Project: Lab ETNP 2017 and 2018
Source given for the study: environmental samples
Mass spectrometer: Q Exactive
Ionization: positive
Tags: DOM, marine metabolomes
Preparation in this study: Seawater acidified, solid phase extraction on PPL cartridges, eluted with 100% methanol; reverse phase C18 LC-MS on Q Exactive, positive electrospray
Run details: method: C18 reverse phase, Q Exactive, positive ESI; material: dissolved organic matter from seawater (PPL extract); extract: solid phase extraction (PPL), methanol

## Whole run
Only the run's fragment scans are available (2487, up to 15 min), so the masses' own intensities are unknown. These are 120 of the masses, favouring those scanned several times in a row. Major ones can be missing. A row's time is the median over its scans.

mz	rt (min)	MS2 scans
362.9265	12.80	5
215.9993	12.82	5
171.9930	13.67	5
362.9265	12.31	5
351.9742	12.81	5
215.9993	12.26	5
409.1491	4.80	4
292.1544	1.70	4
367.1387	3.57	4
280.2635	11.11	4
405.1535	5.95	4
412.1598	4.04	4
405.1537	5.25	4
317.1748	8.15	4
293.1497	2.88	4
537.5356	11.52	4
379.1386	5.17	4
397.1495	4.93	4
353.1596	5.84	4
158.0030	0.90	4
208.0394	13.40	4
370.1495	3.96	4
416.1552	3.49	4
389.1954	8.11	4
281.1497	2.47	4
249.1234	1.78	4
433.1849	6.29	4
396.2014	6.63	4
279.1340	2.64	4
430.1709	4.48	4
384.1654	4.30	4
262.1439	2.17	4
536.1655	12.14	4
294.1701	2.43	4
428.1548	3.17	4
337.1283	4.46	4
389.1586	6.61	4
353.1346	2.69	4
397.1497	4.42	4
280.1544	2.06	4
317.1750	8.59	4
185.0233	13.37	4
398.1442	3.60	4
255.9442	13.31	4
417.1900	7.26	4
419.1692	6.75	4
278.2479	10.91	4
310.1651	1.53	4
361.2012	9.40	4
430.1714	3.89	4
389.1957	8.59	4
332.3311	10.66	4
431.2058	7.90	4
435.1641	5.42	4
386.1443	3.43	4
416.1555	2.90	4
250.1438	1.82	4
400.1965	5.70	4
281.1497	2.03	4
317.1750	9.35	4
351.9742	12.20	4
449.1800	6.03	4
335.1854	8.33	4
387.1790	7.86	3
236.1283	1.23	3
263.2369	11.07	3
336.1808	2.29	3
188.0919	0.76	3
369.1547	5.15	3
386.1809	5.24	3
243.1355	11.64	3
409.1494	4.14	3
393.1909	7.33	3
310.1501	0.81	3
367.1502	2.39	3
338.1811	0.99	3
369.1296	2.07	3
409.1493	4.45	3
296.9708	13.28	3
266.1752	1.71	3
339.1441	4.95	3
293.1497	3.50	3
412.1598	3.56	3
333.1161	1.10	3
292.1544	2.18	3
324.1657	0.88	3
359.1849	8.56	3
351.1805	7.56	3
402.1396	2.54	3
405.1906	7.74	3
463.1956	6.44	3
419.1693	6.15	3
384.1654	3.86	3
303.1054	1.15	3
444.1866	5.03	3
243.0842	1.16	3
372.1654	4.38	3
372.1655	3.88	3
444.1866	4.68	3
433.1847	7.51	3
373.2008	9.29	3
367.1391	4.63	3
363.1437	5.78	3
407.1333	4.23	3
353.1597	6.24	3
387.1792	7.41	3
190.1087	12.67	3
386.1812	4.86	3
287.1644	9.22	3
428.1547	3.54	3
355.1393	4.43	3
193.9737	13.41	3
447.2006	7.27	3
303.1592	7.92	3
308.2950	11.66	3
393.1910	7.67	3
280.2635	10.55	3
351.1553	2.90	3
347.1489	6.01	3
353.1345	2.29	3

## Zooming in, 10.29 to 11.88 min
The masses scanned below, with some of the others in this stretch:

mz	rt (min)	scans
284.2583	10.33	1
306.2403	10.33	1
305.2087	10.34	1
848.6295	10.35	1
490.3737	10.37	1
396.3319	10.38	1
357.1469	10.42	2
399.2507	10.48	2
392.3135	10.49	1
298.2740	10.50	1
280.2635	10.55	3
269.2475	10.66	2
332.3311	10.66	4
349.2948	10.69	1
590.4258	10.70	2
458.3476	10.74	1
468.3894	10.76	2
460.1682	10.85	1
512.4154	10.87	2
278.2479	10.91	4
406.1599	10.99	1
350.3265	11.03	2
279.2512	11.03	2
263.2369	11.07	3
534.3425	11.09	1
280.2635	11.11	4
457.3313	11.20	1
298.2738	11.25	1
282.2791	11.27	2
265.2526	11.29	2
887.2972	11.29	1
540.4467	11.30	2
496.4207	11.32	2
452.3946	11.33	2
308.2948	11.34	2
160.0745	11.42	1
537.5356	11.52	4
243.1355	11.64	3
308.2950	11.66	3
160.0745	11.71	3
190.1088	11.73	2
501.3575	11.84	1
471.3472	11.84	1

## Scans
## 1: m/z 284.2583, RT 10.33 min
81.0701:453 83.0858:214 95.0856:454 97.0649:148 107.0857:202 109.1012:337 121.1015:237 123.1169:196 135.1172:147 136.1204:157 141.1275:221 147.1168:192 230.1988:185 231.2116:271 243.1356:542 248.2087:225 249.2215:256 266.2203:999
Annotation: The ion is C17H34NO2+.
Peak formulas, by exact mass: 249.2215 C17H29O+ | 231.2116 C17H27+ | 147.1168 C11H15+ | 141.1275 C9H17O+ | 135.1172 C10H15+ | 123.1169 C9H15+ | 121.1015 C9H13+ | 109.1012 C8H13+ | 107.0857 C8H11+ | 97.0649 C6H9O+ | 95.0856 C7H11+ | 83.0858 C6H11+ | 81.0701 C6H9+

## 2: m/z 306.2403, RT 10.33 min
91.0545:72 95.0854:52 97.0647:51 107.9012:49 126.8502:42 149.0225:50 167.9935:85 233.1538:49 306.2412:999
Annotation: The ion is C17H33NNaO2+. Another ion of the same compound would help confirm this.

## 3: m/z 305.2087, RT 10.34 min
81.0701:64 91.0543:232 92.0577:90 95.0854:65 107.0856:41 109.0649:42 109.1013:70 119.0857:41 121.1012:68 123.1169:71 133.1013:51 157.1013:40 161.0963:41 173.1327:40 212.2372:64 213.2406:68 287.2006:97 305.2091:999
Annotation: Ion formula probably C17H30NaO3+. Another ion of the same compound would help confirm this.
Peak formulas, by exact mass: 305.2091 precursor | 161.0963 C11H13O+ | 157.1013 C12H13+ | 133.1013 C10H13+ | 123.1169 C9H15+ | 121.1012 C9H13+ | 119.0857 C9H11+ | 109.1013 C8H13+ | 109.0649 C7H9O+ | 107.0856 C8H11+ | 95.0854 C7H11+ | 91.0543 C7H7+ | 81.0701 C6H9+

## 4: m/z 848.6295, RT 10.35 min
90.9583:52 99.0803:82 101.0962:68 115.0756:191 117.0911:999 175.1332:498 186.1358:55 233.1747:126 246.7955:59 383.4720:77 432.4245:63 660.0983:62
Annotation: [M+NH4]+ of C42H86O15, probably CC(O)COC(C)COC(C)COC(C)COC(C)COC(C)COC(C)COC(C)COC(C)COC(C)COC(C)COC(C)COC(C)COC(C)CO. Likely class: Organooxygen compounds.
Peak formulas, by exact mass: 233.1747 C12H25O4+ | 175.1332 C9H19O3+ | 117.0911 C6H13O2+ | 115.0756 C6H11O2+ | 101.0962 C6H13O+ | 99.0803 C6H11O+
Candidates for C42H86O15 [M+NH4]+, with the chance of each: CC(O)COC(C)COC(C)COC(C)COC(C)COC(C)COC(C)COC(C)COC(C)COC(C)COC(C)COC(C)COC(C)COC(C)CO: 0.77 | none of these: 0.23

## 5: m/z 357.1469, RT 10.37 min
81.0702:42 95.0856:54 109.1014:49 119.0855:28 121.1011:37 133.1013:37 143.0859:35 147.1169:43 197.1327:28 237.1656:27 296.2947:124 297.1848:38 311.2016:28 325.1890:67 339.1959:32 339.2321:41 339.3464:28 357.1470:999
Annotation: By mass alone: 147.1169 C11H15+, 143.0859 C11H11+, 133.1013 C10H13+, 121.1011 C9H13+, 119.0855 C9H11+, 109.1014 C8H13+, 95.0856 C7H11+, 81.0702 C6H9+. Formula: undetermined. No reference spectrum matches.

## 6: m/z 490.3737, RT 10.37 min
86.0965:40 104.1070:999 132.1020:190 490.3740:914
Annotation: Likely LDGCC 16:0, CCCCCCCCCCCCCCCC(=O)OCC(O)COC(OCC[N+](C)(C)C)C(=O)[O-] or a close isomer (C26H51NO7, [M+H]+).
Peak formulas, by exact mass: 490.3740 precursor | 132.1020 C6H14NO2+ | 104.1070 C5H14NO+ | 86.0965 C5H12N+

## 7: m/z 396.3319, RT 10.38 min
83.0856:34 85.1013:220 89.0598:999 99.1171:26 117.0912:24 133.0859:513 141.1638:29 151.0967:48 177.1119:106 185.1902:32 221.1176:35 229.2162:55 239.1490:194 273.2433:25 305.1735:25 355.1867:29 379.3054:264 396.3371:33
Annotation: Tentatively 2-[2-[2-[2-(2-decoxyethoxy)ethoxy]ethoxy]ethoxy]ethanol, CCCCCCCCCCOCCOCCOCCOCCOCCO or a related isomer (C20H42O6, [M+NH4]+).
Peak formulas, by exact mass: 396.3371 precursor | 379.3054 C20H43O6+ | 239.1490 C10H23O6+ | 177.1119 C8H17O4+ | 151.0967 C6H15O4+ | 133.0859 C6H13O3+ | 89.0598 C4H9O2+ | 85.1013 C6H13+

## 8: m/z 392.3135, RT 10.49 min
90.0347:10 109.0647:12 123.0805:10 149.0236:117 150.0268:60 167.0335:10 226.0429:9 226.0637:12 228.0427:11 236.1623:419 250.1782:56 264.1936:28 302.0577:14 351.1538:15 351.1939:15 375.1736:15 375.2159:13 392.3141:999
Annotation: The ion is C22H43NNaO3+. Another ion of the same compound would help confirm this.
Peak formulas, by exact mass: 392.3141 precursor | 264.1936 C14H27NNaO2+ | 250.1782 C13H25NNaO2+ | 236.1623 C12H23NNaO2+

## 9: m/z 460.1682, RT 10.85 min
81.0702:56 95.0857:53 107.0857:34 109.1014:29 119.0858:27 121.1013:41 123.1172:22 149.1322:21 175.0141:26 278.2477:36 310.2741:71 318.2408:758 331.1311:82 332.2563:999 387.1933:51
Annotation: By mass alone: 95.0857 C7H11+, 81.0702 C6H9+. Formula: undetermined. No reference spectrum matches.

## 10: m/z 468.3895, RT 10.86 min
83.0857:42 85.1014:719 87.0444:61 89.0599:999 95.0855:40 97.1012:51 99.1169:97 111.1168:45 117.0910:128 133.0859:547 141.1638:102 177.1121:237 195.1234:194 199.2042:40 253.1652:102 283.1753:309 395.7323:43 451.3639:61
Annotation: Ion C24H54NO7+, likely [M+NH4]+ of C24H50O7; structure open.
Peak formulas, by exact mass: 451.3639 C24H51O7+ | 283.1753 C12H27O7+ | 253.1652 C11H25O6+ | 195.1234 C8H19O5+ | 141.1638 C10H21+ | 117.0910 C6H13O2+ | 111.1168 C8H15+ | 99.1169 C7H15+ | 97.1012 C7H13+ | 95.0855 C7H11+ | 87.0444 C4H7O2+ | 85.1014 C6H13+ | 83.0857 C6H11+
Candidates for C24H50O7 [M+NH4]+, with the chance of each: CCCCCCCCCCOCC(C)OCC(C)OCCOCCOCCOCCO (in silico): 0.15 | none of these: 0.85

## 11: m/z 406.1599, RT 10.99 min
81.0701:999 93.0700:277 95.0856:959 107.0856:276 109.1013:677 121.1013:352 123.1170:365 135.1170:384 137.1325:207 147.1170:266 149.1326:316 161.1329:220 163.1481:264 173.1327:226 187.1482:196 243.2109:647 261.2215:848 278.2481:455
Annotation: By mass alone: 173.1327 C13H17+, 163.1481 C12H19+, 161.1329 C12H17+, 149.1326 C11H17+, 147.1170 C11H15+, 137.1325 C10H17+, 135.1170 C10H15+, 123.1170 C9H15+, 121.1013 C9H13+, 109.1013 C8H13+, 107.0856 C8H11+, 95.0856 C7H11+, 93.0700 C7H9+, 81.0701 C6H9+. Tentative formulas, best first: C22H29ClNO2S+, score 0.31. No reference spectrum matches.

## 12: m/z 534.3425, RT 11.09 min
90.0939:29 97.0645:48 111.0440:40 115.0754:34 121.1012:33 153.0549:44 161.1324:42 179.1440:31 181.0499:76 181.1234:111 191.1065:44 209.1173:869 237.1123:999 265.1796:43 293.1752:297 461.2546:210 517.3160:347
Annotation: Ion C30H48NO7+, likely [M+NH4]+ of C30H44O7; structure open.
Peak formulas, by exact mass: 517.3160 C30H45O7+ | 461.2546 C26H37O7+ | 293.1752 C17H25O4+ | 265.1796 C16H25O3+ | 237.1123 C13H17O4+ | 209.1173 C12H17O3+ | 191.1065 C12H15O2+ | 181.1234 C11H17O2+ | 181.0499 C9H9O4+ | 161.1324 C12H17+ | 153.0549 C8H9O3+ | 97.0645 C6H9O+

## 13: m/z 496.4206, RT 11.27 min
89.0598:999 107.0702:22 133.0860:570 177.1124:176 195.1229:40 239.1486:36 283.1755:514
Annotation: Ion C26H58NO7+, likely [M+NH4]+ of C26H54O7; structure open.
Peak formulas, by exact mass: 283.1755 C12H27O7+

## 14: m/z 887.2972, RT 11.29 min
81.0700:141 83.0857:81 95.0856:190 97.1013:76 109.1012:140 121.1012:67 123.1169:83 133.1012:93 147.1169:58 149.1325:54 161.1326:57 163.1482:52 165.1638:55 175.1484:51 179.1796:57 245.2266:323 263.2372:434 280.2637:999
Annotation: By mass alone: 165.1638 C12H21+, 163.1482 C12H19+, 161.1326 C12H17+, 149.1325 C11H17+, 147.1169 C11H15+, 133.1012 C10H13+, 123.1169 C9H15+, 121.1012 C9H13+, 109.1012 C8H13+, 97.1013 C7H13+, 95.0856 C7H11+, 83.0857 C6H11+, 81.0700 C6H9+. Formula: undetermined. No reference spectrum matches.

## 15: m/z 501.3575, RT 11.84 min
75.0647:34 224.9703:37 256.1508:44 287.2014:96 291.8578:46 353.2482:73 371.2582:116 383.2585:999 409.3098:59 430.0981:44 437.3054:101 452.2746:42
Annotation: The ion is C31H49O5+.
Peak formulas, by exact mass: 437.3054 C29H41O3+ | 409.3098 C28H41O2+ | 383.2585 C25H35O3+ | 371.2582 C24H35O3+ | 353.2482 C24H33O2+ | 287.2014 C19H27O2+

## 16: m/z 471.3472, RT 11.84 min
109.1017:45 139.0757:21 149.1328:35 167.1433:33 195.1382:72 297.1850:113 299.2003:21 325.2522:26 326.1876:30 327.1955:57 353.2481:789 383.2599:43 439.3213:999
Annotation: The ion is C30H47O4+.
Peak formulas, by exact mass: 439.3213 C29H43O3+ | 353.2481 C24H33O2+ | 327.1955 C21H27O3+ | 297.1850 C20H25O2+ | 195.1382 C12H19O2+ | 109.1017 C8H13+

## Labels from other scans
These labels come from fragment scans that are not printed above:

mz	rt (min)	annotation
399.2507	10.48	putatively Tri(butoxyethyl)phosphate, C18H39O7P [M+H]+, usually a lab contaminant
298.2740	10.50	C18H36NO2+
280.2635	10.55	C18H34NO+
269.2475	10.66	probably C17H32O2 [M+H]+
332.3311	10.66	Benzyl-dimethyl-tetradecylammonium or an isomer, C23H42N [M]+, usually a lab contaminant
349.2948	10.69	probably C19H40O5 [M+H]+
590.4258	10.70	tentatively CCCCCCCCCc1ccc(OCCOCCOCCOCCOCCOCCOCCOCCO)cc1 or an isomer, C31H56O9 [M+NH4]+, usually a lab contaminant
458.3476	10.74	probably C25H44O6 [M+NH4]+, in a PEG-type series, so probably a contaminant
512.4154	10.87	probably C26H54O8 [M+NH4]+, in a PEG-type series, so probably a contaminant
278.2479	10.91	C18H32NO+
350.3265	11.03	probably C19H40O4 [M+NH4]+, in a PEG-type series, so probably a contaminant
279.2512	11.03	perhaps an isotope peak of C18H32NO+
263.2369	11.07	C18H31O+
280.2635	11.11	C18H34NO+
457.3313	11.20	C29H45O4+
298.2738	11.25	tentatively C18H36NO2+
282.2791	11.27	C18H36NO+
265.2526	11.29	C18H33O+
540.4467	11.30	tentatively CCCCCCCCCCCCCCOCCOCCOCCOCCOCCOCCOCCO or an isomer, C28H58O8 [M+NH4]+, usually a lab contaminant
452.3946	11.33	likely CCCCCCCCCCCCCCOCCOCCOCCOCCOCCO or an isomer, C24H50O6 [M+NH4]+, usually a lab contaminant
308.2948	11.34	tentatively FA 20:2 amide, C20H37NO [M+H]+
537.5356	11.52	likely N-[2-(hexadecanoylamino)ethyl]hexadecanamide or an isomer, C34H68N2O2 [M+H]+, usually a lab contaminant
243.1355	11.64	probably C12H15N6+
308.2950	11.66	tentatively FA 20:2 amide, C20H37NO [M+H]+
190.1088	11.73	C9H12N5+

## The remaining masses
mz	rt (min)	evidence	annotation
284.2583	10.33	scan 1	C17H34NO2+
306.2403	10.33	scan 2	probably C17H33NNaO2+
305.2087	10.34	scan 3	tentatively C17H30NaO3+
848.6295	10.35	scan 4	likely CC(O)COC(C)COC(C)COC(C)COC(C)COC(C)COC(C)COC(C)COC(C)COC(C)COC(C)COC(C)COC(C)COC(C)CO, C42H86O15 [M+NH4]+, usually a lab contaminant
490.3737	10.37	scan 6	likely LDGCC 16:0 or an isomer, C26H51NO7 [M+H]+
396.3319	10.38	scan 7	tentatively 2-[2-[2-[2-(2-decoxyethoxy)ethoxy]ethoxy]ethoxy]ethanol or an isomer, C20H42O6 [M+NH4]+, usually a lab contaminant
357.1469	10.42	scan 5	no label
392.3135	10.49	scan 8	probably C22H43NNaO3+
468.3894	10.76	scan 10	probably C24H50O7 [M+NH4]+, in a PEG-type series, so probably a contaminant
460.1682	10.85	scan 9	no label
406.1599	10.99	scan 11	no label
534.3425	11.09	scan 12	probably C30H44O7 [M+NH4]+
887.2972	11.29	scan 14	no label
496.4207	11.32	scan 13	probably C26H54O7 [M+NH4]+, in a PEG-type series, so probably a contaminant
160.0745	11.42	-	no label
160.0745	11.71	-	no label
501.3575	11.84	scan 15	C31H49O5+
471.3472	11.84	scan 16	C30H47O4+